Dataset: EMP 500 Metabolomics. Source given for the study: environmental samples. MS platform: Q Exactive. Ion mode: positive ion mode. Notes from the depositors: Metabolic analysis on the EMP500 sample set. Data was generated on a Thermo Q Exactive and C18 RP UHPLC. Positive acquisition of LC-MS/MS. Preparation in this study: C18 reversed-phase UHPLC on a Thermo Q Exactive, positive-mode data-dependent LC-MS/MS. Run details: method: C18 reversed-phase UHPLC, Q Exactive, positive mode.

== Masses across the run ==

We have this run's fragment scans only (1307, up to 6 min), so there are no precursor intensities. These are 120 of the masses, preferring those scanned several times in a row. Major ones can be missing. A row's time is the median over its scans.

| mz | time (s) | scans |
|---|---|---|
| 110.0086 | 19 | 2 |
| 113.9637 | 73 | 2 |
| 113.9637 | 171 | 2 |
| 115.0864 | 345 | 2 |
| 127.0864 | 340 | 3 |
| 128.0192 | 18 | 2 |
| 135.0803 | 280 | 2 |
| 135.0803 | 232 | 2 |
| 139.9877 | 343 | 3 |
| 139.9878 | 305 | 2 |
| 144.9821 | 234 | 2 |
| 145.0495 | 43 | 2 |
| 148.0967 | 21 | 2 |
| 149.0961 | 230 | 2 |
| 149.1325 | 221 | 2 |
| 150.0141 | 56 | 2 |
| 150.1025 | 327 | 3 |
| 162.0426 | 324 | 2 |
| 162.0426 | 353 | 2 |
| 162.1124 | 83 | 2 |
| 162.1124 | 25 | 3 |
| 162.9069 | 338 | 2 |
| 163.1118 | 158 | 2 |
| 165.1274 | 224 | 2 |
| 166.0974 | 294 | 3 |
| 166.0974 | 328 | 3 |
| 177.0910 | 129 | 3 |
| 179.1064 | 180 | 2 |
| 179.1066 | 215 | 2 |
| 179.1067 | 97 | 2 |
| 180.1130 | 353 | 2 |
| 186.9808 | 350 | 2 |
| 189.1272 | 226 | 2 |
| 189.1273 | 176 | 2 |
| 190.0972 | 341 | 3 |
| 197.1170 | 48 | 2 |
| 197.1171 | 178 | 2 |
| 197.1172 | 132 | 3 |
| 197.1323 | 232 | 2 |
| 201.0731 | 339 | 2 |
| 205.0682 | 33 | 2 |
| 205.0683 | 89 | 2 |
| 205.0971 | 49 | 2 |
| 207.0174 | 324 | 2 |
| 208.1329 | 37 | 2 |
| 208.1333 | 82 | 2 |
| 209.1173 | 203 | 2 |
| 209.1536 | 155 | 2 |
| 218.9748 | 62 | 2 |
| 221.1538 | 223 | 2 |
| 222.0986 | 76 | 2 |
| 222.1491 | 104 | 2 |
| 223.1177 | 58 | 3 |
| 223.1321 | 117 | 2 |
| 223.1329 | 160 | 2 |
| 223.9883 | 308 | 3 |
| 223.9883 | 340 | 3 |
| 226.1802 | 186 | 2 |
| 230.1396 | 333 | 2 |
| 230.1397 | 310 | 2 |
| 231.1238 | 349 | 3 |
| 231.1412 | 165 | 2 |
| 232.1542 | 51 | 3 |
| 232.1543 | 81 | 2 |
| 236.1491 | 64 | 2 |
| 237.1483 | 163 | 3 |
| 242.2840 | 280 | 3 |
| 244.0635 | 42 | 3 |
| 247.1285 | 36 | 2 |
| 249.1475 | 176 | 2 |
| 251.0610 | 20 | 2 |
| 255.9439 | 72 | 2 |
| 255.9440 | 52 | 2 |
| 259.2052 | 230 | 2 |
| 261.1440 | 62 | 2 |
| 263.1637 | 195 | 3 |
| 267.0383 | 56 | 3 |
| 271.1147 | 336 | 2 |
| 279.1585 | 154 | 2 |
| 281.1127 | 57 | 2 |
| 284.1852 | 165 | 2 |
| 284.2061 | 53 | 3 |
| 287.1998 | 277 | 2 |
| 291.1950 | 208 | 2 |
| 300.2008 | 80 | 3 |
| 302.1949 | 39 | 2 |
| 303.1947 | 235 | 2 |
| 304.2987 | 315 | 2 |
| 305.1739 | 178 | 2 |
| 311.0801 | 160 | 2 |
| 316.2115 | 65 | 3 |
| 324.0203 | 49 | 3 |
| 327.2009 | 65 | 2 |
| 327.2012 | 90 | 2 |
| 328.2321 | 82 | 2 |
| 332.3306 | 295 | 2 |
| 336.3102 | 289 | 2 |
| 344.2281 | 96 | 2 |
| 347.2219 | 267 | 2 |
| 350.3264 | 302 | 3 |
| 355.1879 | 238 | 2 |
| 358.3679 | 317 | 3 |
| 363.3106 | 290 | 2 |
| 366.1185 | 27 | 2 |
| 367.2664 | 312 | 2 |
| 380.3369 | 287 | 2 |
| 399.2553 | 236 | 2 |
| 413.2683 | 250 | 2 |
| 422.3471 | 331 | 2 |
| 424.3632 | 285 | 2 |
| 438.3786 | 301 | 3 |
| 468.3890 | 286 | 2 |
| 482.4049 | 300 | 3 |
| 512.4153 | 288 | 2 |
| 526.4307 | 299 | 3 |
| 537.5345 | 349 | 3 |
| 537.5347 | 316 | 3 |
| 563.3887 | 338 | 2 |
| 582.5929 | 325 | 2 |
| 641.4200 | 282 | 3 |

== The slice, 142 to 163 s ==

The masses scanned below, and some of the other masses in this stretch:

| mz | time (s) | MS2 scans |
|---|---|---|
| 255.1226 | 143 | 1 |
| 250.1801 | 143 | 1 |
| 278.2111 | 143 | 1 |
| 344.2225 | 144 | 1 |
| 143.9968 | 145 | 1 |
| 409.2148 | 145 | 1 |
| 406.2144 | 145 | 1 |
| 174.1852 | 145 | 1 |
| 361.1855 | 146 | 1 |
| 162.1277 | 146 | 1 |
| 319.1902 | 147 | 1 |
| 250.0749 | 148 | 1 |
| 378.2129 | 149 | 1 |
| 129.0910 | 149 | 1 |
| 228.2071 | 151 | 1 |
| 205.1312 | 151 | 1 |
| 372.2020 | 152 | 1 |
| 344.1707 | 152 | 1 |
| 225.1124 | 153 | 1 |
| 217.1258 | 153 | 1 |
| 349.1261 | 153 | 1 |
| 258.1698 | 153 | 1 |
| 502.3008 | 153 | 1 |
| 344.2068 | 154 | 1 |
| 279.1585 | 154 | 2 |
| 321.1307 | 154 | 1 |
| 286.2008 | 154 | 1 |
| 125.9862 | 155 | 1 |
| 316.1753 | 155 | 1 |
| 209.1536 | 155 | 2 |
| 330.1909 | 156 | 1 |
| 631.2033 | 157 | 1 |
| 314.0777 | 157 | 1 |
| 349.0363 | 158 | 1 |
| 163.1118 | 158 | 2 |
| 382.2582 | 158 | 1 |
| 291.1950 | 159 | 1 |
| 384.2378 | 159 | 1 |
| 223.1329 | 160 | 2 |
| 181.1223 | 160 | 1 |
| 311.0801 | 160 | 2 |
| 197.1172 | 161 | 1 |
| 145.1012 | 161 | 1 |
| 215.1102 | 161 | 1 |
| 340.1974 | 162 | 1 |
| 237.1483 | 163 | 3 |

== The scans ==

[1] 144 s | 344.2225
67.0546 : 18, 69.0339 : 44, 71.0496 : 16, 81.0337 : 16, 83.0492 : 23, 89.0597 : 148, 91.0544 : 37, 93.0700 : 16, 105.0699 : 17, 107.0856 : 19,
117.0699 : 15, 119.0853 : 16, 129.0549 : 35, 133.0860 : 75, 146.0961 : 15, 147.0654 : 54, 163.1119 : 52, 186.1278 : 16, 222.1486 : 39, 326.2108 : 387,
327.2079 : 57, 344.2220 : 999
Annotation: C21H30NO3+; most likely C21H29NO3 as [M+H]+. No structure assigned. Estimated probability 0.92.
Fragment ions:
- 67.0546 C5H7+
- 69.0339 C4H5O+
- 71.0496 C4H7O+
- 81.0337 C5H5O+
- 83.0492 C5H7O+
- 91.0544 C7H7+
- 93.0700 C7H9+
- 105.0699 C8H9+
- 107.0856 C8H11+
- 119.0853 C9H11+
- 129.0549 C6H9O3+
- 163.1119 C11H15O+
- 186.1278 C13H16N+
- 222.1486 C13H20NO2+
- 326.2108 C21H28NO2+ loss of H2O
- 344.2220 C21H30NO3+ precursor
Ranked candidates for C21H29NO3 [M+H]+:
- Daphniyunnine B, CC1CN2CC3CCC(=O)C4=C(CCO)CCC45C(=O)C1CC2C35C 21%
- CC1CN2CC3CCC4(O)CC(O)C5=C4C4(CC5)C(=O)C1CC2C34C 10%
- O=C(O)CCCC=CCC1C2CCC(O2)C1NCCc1ccccc1 5%
- something else 64%

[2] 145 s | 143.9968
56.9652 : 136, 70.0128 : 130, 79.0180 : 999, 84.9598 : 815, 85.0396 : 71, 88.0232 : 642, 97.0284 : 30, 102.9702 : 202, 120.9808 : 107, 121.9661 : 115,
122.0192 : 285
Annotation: By mass alone: 79.0180 C5H3O+.

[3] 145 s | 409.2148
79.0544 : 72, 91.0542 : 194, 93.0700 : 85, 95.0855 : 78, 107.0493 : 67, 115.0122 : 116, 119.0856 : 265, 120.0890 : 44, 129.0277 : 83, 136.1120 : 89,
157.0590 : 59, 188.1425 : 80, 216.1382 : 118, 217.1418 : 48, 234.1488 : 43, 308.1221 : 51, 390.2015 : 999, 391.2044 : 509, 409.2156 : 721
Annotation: Losses from the precursor: H2O to 391.2044. By mass alone: 136.1120 C9H14N+, 119.0856 C9H11+, 107.0493 C7H7O+, 95.0855 C7H11+, 93.0700 C7H9+, 91.0542 C7H7+, 79.0544 C6H7+. Often a marker: 91.0542 (benzyl or tropylium); isomers are possible.

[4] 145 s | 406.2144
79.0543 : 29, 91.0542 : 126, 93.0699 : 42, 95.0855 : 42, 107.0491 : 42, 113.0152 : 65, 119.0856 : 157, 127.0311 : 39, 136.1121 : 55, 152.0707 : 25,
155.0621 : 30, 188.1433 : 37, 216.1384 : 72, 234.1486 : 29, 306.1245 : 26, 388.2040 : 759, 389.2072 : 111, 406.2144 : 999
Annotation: C23H33ClNO3+; most likely C23H32ClNO3 as [M+H]+. No structure assigned. Estimated probability 0.90.
Fragment ions:
- 91.0542 C7H7+
- 93.0699 C7H9+
- 95.0855 C7H11+
- 107.0491 C7H7O+
- 113.0152 C6H6Cl+
- 119.0856 C9H11+
- 127.0311 C7H8Cl+
- 136.1121 C9H14N+
- 188.1433 C13H18N+
- 216.1384 C14H18NO+
- 388.2040 C23H31ClNO2+ loss of H2O
- 406.2144 C23H33ClNO3+ precursor
Ranked candidates for C23H32ClNO3 [M+H]+:
- halichlorine, CC1C=CC(O)C=C(Cl)CCOC(=O)C2=CCC3CCCC4(CCCC14)N3C2 19%
- something else 81%

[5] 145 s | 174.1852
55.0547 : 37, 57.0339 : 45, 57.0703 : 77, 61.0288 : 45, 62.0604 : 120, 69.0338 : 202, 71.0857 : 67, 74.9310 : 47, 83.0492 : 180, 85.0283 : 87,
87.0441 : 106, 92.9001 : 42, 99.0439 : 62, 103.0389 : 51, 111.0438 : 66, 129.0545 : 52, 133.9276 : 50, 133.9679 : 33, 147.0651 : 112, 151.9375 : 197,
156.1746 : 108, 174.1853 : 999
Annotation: C10H24NO+; most likely C10H23NO as [M+H]+. No structure assigned.

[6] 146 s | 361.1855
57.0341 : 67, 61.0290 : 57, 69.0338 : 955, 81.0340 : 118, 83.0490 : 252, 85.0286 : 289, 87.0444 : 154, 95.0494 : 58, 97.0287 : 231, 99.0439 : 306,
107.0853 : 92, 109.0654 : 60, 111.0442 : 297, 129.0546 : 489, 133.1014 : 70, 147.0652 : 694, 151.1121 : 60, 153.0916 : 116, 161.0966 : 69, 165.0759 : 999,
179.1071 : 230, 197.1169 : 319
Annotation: Ion formula probably C17H29O8+. Estimated probability 0.76.
Fragment ions:
- 57.0341 C3H5O+
- 61.0290 C2H5O2+
- 69.0338 C4H5O+
- 81.0340 C5H5O+
- 83.0490 C5H7O+
- 85.0286 C4H5O2+
- 87.0444 C4H7O2+
- 95.0494 C6H7O+
- 97.0287 C5H5O2+
- 99.0439 C5H7O2+
- 107.0853 C8H11+
- 109.0654 C7H9O+
- 111.0442 C6H7O2+
- 129.0546 C6H9O3+
- 133.1014 C10H13+
- 147.0652 C6H11O4+
- 151.1121 C10H15O+
- 153.0916 C9H13O2+
- 161.0966 C11H13O+
- 165.0759 C6H13O5+
- 179.1071 C11H15O2+
- 197.1169 C11H17O3+

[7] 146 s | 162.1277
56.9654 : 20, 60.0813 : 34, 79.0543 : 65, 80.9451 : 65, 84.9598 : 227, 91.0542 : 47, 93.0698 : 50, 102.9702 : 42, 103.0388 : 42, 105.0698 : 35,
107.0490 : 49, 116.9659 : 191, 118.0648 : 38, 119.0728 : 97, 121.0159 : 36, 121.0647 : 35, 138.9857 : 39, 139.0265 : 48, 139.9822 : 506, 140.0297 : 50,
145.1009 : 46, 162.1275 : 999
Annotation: Ion formula probably C11H16N+.

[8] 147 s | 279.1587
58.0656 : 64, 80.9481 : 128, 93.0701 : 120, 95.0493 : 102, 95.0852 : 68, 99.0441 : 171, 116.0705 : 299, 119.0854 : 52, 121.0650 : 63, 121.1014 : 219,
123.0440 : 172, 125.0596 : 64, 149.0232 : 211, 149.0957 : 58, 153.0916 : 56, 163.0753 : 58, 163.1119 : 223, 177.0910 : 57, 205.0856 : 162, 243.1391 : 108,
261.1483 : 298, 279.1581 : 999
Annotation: C16H23O4+; most likely C16H22O4 as [M+H]+. No structure assigned. Estimated probability 0.86.
Fragment ions:
- 93.0701 C7H9+
- 95.0493 C6H7O+
- 95.0852 C7H11+
- 99.0441 C5H7O2+
- 119.0854 C9H11+
- 121.0650 C8H9O+
- 121.1014 C9H13+
- 123.0440 C7H7O2+
- 125.0596 C7H9O2+
- 149.0232 C8H5O3+
- 149.0957 C10H13O+
- 153.0916 C9H13O2+
- 163.0753 C10H11O2+
- 163.1119 C11H15O+
- 177.0910 C11H13O2+
- 205.0856 C12H13O3+ loss of C4H10O
- 243.1391 C16H19O2+ loss of 2 H2O
- 261.1483 C16H21O3+ loss of H2O
- 279.1581 C16H23O4+ precursor

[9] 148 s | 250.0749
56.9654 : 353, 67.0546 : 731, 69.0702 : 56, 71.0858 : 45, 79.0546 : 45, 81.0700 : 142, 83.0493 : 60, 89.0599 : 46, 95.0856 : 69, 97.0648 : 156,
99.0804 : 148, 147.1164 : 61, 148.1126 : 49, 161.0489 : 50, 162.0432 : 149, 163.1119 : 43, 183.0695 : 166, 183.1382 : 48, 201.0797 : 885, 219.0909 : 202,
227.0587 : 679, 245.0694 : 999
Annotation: Likely calcium adduct ion: CaC11H16NO3+. Estimated probability 0.60.

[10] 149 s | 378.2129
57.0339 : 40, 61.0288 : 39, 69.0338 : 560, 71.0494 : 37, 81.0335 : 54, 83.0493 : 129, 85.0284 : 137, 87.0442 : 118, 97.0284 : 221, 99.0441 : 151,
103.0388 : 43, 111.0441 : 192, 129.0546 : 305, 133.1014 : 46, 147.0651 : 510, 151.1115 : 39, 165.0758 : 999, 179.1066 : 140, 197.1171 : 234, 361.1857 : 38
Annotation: Tentative formulas, best first: C17H32NO8+, score 0.76. If right, neutral C17H28O8, [M+NH4]+. Under C17H32NO8+: assigned product ions: 197.1171 C11H17O3+, 179.1066 C11H15O2+, 165.0758 C6H13O5+, 147.0651 C6H11O4+, 133.1014 C10H13+, 129.0546 C6H9O3+, 111.0441 C6H7O2+, 103.0388 C4H7O3+, 99.0441 C5H7O2+, 97.0284 C5H5O2+, 87.0442 C4H7O2+, 85.0284 C4H5O2+, 83.0493 C5H7O+, 81.0335 C5H5O+, 69.0338 C4H5O+.

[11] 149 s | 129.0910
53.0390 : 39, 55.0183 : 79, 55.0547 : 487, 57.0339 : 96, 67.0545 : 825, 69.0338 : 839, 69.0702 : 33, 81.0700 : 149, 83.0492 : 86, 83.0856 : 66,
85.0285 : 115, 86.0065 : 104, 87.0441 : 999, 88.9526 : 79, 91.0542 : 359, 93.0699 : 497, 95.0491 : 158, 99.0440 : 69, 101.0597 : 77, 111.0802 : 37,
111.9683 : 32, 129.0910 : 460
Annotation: C7H13O2+; most likely C7H12O2 as [M+H]+. No structure assigned. Estimated probability 0.85.
Fragment ions:
- 55.0183 C3H3O+ loss of C4H10O
- 55.0547 C4H7+ loss of C3H6O2
- 57.0339 C3H5O+ loss of C4H8O
- 67.0545 C5H7+ loss of C2H6O2
- 69.0338 C4H5O+ loss of C3H8O
- 81.0700 C6H9+ loss of CH4O2
- 83.0492 C5H7O+ loss of C2H6O
- 83.0856 C6H11+ loss of CH2O2
- 85.0285 C4H5O2+ loss of C3H8
- 87.0441 C4H7O2+ loss of C3H6
- 93.0699 C7H9+ loss of 2 H2O
- 95.0491 C6H7O+
- 99.0440 C5H7O2+ loss of C2H6
- 101.0597 C5H9O2+ loss of C2H4
- 129.0910 C7H13O2+ precursor

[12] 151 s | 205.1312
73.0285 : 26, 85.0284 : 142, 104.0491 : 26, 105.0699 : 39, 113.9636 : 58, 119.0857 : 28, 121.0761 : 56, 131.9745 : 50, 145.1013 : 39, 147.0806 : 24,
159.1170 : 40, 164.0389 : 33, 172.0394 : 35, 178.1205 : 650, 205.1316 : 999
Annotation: Composition C10H18N2NaO+; not identified further. A better scan would help confirm this. Estimated probability 0.92.
Fragment ions:
- 105.0699 C8H9+
- 119.0857 C9H11+
- 121.0761 C7H9N2+
- 178.1205 C9H17NNaO+ loss of HCN
- 205.1316 C10H18N2NaO+ precursor

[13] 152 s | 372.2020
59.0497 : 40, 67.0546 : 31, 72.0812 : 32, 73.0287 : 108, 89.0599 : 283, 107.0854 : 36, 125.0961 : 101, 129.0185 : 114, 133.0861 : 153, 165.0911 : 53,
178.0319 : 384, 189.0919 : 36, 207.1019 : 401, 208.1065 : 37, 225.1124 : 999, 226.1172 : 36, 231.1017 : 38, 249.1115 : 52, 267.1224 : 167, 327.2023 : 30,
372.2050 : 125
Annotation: Ion formula probably C18H30NO7+. Estimated probability 0.51.
Fragment ions:
- 73.0287 C3H5O2+
- 89.0599 C4H9O2+
- 125.0961 C8H13O+
- 129.0185 C5H5O4+
- 133.0861 C6H13O3+
- 165.0911 C10H13O2+
- 207.1019 C12H15O3+
- 225.1124 C12H17O4+
- 267.1224 C14H19O5+
- 372.2050 C18H30NO7+ precursor

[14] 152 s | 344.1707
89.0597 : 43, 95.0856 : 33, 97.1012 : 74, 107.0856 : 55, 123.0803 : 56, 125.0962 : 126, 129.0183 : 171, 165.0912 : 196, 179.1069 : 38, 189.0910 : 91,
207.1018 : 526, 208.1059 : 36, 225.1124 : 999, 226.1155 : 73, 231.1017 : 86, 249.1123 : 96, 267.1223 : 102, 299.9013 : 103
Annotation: C16H26NO7+; most likely C16H22O7 as [M+NH4]+. No structure assigned. Estimated probability 0.97.
Fragment ions:
- 89.0597 C4H9O2+
- 97.1012 C7H13+
- 107.0856 C8H11+
- 123.0803 C8H11O+
- 125.0962 C8H13O+
- 129.0183 C5H5O4+
- 165.0912 C10H13O2+
- 189.0910 C12H13O2+
- 207.1018 C12H15O3+
- 225.1124 C12H17O4+
- 231.1017 C14H15O3+
- 249.1123 C14H17O4+
- 267.1223 C14H19O5+ loss of C2H7NO2

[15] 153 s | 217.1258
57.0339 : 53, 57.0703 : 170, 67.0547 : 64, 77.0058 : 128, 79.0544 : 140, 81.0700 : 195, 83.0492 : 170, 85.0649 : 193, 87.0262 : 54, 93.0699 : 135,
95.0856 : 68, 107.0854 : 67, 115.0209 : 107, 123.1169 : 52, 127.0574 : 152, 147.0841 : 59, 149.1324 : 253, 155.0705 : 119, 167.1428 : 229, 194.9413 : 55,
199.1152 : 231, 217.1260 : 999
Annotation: Ion formula probably C11H21O2S+. Estimated probability 0.59.
Fragment ions:
- 57.0339 C3H5O+
- 57.0703 C4H9+
- 67.0547 C5H7+
- 77.0058 C2H5OS+
- 79.0544 C6H7+
- 81.0700 C6H9+
- 83.0492 C5H7O+
- 85.0649 C5H9O+
- 87.0262 C4H7S+
- 93.0699 C7H9+
- 95.0856 C7H11+
- 107.0854 C8H11+
- 115.0209 C5H7OS+
- 123.1169 C9H15+ loss of C2H6O2S
- 127.0574 C7H11S+ loss of C4H10O2
- 147.0841 C7H15OS+ loss of C4H6O
- 149.1324 C11H17+
- 167.1428 C11H19O+ loss of H2OS
- 199.1152 C11H19OS+ loss of H2O
- 217.1260 C11H21O2S+ precursor

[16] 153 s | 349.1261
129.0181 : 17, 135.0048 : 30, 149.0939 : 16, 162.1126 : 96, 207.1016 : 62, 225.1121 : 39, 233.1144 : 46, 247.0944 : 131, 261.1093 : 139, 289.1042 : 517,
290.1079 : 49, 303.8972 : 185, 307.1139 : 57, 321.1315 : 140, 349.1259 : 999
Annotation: Comes out with scan 14, and the two masses fit one molecule, C16H22O7, as [M+NH4]+ there and [M+Na]+ here. That would make the ion C16H22NaO7+.
Fragment ions:
- 135.0048 C5H4NaO3+
- 207.1016 C12H15O3+
- 225.1121 C12H17O4+
- 233.1144 C12H18NaO3+
- 247.0944 C12H16NaO4+
- 261.1093 C13H18NaO4+ loss of C3H4O3
- 289.1042 C14H18NaO5+ loss of C2H4O2
- 307.1139 C14H20NaO6+ loss of C2H2O
- 321.1315 C15H22NaO6+ loss of CO
- 349.1259 C16H22NaO7+ precursor

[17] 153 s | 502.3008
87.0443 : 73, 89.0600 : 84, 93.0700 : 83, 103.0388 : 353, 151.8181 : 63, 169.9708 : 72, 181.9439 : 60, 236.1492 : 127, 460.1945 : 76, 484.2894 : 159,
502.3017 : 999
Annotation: Formula C25H43NO9 ([M+H]+), rings plus double bonds: 5. No structure assigned.
Fragment ions:
- 87.0443 C4H7O2+
- 89.0600 C4H9O2+
- 93.0700 C7H9+
- 103.0388 C4H7O3+
- 236.1492 C10H22NO5+
- 484.2894 C25H42NO8+ loss of H2O
- 502.3017 C25H44NO9+ precursor

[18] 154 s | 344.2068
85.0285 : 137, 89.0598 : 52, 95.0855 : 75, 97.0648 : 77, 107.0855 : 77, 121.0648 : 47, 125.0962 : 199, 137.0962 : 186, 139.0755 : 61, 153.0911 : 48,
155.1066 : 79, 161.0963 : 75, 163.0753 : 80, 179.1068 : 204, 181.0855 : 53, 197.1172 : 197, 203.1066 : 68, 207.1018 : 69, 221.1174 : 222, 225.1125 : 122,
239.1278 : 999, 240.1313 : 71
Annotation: C17H30NO6+; most likely C17H26O6 as [M+NH4]+. No structure assigned. Estimated probability 0.78.
Fragment ions:
- 85.0285 C4H5O2+
- 89.0598 C4H9O2+
- 95.0855 C7H11+
- 97.0648 C6H9O+
- 107.0855 C8H11+
- 121.0648 C8H9O+
- 125.0962 C8H13O+
- 137.0962 C9H13O+
- 139.0755 C8H11O2+
- 153.0911 C9H13O2+
- 155.1066 C9H15O2+
- 161.0963 C11H13O+
- 163.0753 C10H11O2+
- 179.1068 C11H15O2+
- 181.0855 C10H13O3+
- 197.1172 C11H17O3+
- 225.1125 C12H17O4+
- 239.1278 C13H19O4+

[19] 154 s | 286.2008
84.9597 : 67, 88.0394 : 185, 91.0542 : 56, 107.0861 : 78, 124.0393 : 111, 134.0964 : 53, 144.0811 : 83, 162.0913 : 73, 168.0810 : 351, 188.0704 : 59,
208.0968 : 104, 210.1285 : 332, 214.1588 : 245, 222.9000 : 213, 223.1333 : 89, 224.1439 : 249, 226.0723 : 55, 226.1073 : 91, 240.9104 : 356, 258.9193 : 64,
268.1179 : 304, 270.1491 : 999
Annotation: Composition C15H28NO4+; not identified further. A better scan would help confirm this. Some main peaks are unassigned, so the spectrum may be mixed.

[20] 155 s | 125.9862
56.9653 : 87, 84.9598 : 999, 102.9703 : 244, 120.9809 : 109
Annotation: Likely calcium adduct ion: CaC3H4NO2+. Estimated probability 0.65.

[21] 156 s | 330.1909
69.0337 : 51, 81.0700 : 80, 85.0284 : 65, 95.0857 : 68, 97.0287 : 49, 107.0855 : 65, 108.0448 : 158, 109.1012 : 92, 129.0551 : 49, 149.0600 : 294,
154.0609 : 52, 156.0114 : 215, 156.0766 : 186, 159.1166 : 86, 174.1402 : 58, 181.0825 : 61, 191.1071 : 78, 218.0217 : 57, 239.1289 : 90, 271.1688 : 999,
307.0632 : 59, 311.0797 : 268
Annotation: By mass alone: 156.0766 C6H10N3O2+, 154.0609 C6H8N3O2+, 109.1012 C8H13+, 108.0448 C6H6NO+, 107.0855 C8H11+, 95.0857 C7H11+, 85.0284 C4H5O2+, 81.0700 C6H9+, 69.0337 C4H5O+.

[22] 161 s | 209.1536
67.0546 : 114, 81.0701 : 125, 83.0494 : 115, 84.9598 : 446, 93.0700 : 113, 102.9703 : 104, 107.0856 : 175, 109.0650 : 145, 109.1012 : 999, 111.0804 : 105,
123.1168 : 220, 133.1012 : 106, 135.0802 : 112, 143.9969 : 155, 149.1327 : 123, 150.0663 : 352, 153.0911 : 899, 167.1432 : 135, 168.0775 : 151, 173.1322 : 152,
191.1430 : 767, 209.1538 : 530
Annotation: Composition C13H21O2+; not identified further. Estimated probability 1.00.
Fragment ions:
- 67.0546 C5H7+
- 81.0701 C6H9+
- 83.0494 C5H7O+
- 93.0700 C7H9+
- 107.0856 C8H11+
- 109.0650 C7H9O+
- 109.1012 C8H13+
- 111.0804 C7H11O+ loss of C6H10O
- 123.1168 C9H15+ loss of C4H6O2
- 133.1012 C10H13+ loss of C3H8O2
- 135.0802 C9H11O+ loss of C4H10O
- 149.1327 C11H17+ loss of C2H4O2
- 153.0911 C9H13O2+ loss of C4H8
- 167.1432 C11H19O+ loss of C2H2O
- 173.1322 C13H17+ loss of 2 H2O
- 191.1430 C13H19O+ loss of H2O
- 209.1538 C13H21O2+ precursor

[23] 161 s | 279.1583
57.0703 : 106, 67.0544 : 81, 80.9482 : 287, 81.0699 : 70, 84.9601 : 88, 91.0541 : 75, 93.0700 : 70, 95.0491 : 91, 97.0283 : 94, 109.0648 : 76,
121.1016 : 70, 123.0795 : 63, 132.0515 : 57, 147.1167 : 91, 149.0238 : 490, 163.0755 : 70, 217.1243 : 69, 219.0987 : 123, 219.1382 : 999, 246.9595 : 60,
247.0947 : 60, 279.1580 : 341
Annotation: Composition C16H23O4+; not identified further. Estimated probability 0.91.
Fragment ions:
- 57.0703 C4H9+
- 67.0544 C5H7+
- 81.0699 C6H9+
- 91.0541 C7H7+
- 93.0700 C7H9+
- 95.0491 C6H7O+
- 97.0283 C5H5O2+
- 109.0648 C7H9O+
- 121.1016 C9H13+
- 123.0795 C8H11O+
- 147.1167 C11H15+
- 149.0238 C8H5O3+
- 163.0755 C10H11O2+
- 219.1382 C14H19O2+ loss of C2H4O2
- 279.1580 C16H23O4+ precursor

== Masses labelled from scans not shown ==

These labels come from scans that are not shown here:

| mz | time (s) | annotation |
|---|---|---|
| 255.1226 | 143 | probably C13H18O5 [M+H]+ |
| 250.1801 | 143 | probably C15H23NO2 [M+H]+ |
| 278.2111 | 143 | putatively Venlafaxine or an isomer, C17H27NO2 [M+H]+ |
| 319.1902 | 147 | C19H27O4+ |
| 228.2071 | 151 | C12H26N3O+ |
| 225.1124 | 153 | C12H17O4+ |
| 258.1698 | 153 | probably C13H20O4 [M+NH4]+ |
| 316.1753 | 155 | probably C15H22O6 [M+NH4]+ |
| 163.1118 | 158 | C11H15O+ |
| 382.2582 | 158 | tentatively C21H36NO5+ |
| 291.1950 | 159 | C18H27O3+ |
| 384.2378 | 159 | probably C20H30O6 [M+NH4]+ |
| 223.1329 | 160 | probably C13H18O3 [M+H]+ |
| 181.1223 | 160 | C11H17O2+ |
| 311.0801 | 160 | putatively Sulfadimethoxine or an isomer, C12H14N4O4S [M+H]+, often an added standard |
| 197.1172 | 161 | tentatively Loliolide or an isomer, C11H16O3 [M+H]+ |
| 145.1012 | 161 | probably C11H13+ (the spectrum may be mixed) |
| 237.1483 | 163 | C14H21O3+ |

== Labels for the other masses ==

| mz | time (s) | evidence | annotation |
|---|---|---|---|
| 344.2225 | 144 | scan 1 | probably C21H29NO3 [M+H]+ |
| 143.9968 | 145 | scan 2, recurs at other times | not assigned (perhaps background, or a peak's tail) |
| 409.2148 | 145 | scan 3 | not assigned |
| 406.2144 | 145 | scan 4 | probably C23H32ClNO3 [M+H]+ |
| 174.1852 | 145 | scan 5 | probably C10H23NO [M+H]+ |
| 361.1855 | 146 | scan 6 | tentatively C17H29O8+ |
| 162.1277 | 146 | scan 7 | tentatively C11H16N+ |
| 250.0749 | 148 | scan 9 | probably a calcium adduct ion |
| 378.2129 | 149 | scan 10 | not assigned |
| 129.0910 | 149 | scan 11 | probably C7H12O2 [M+H]+ |
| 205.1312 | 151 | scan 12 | probably C10H18N2NaO+ |
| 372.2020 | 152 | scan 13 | tentatively C18H30NO7+ |
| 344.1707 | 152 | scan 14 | probably C16H22O7 [M+NH4]+ |
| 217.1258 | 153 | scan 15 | tentatively C11H21O2S+ |
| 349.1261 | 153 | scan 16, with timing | probably [M+Na]+ of the molecule that gives 344.1707 (C16H22O7) |
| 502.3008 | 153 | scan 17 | probably C25H43NO9 [M+H]+ |
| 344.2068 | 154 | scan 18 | probably C17H26O6 [M+NH4]+ |
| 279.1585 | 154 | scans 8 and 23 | probably C16H22O4 [M+H]+ |
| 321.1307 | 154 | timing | probably [M+Na]+ of the molecule that gives 316.1753 (C15H22O6) |
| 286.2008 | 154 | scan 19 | probably C15H28NO4+ (the spectrum may be mixed) |
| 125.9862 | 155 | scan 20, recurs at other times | probably a calcium adduct ion (perhaps background, or a peak's tail) |
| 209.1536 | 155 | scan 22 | C13H21O2+ |
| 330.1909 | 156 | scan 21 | not assigned |
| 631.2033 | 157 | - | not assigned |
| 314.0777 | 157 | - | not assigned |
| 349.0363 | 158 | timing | probably [M+K]+ of the molecule that gives 311.0801 (putatively Sulfadimethoxine or an isomer), often an added standard |
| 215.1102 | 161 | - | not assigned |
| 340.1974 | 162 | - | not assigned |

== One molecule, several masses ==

- At 152 s, 2 masses probably come from one molecule, C16H22O7: 344.1707 [M+NH4]+ and 349.1261 [M+Na]+.
- At 155 s, 2 masses probably come from one molecule, C15H22O6: 316.1753 [M+NH4]+ and 321.1307 [M+Na]+.
- At 160 s, 2 masses probably come from one molecule, putatively Sulfadimethoxine or an isomer (C12H14N4O4S), often an added standard: 311.0801 [M+H]+ and 349.0363 [M+K]+.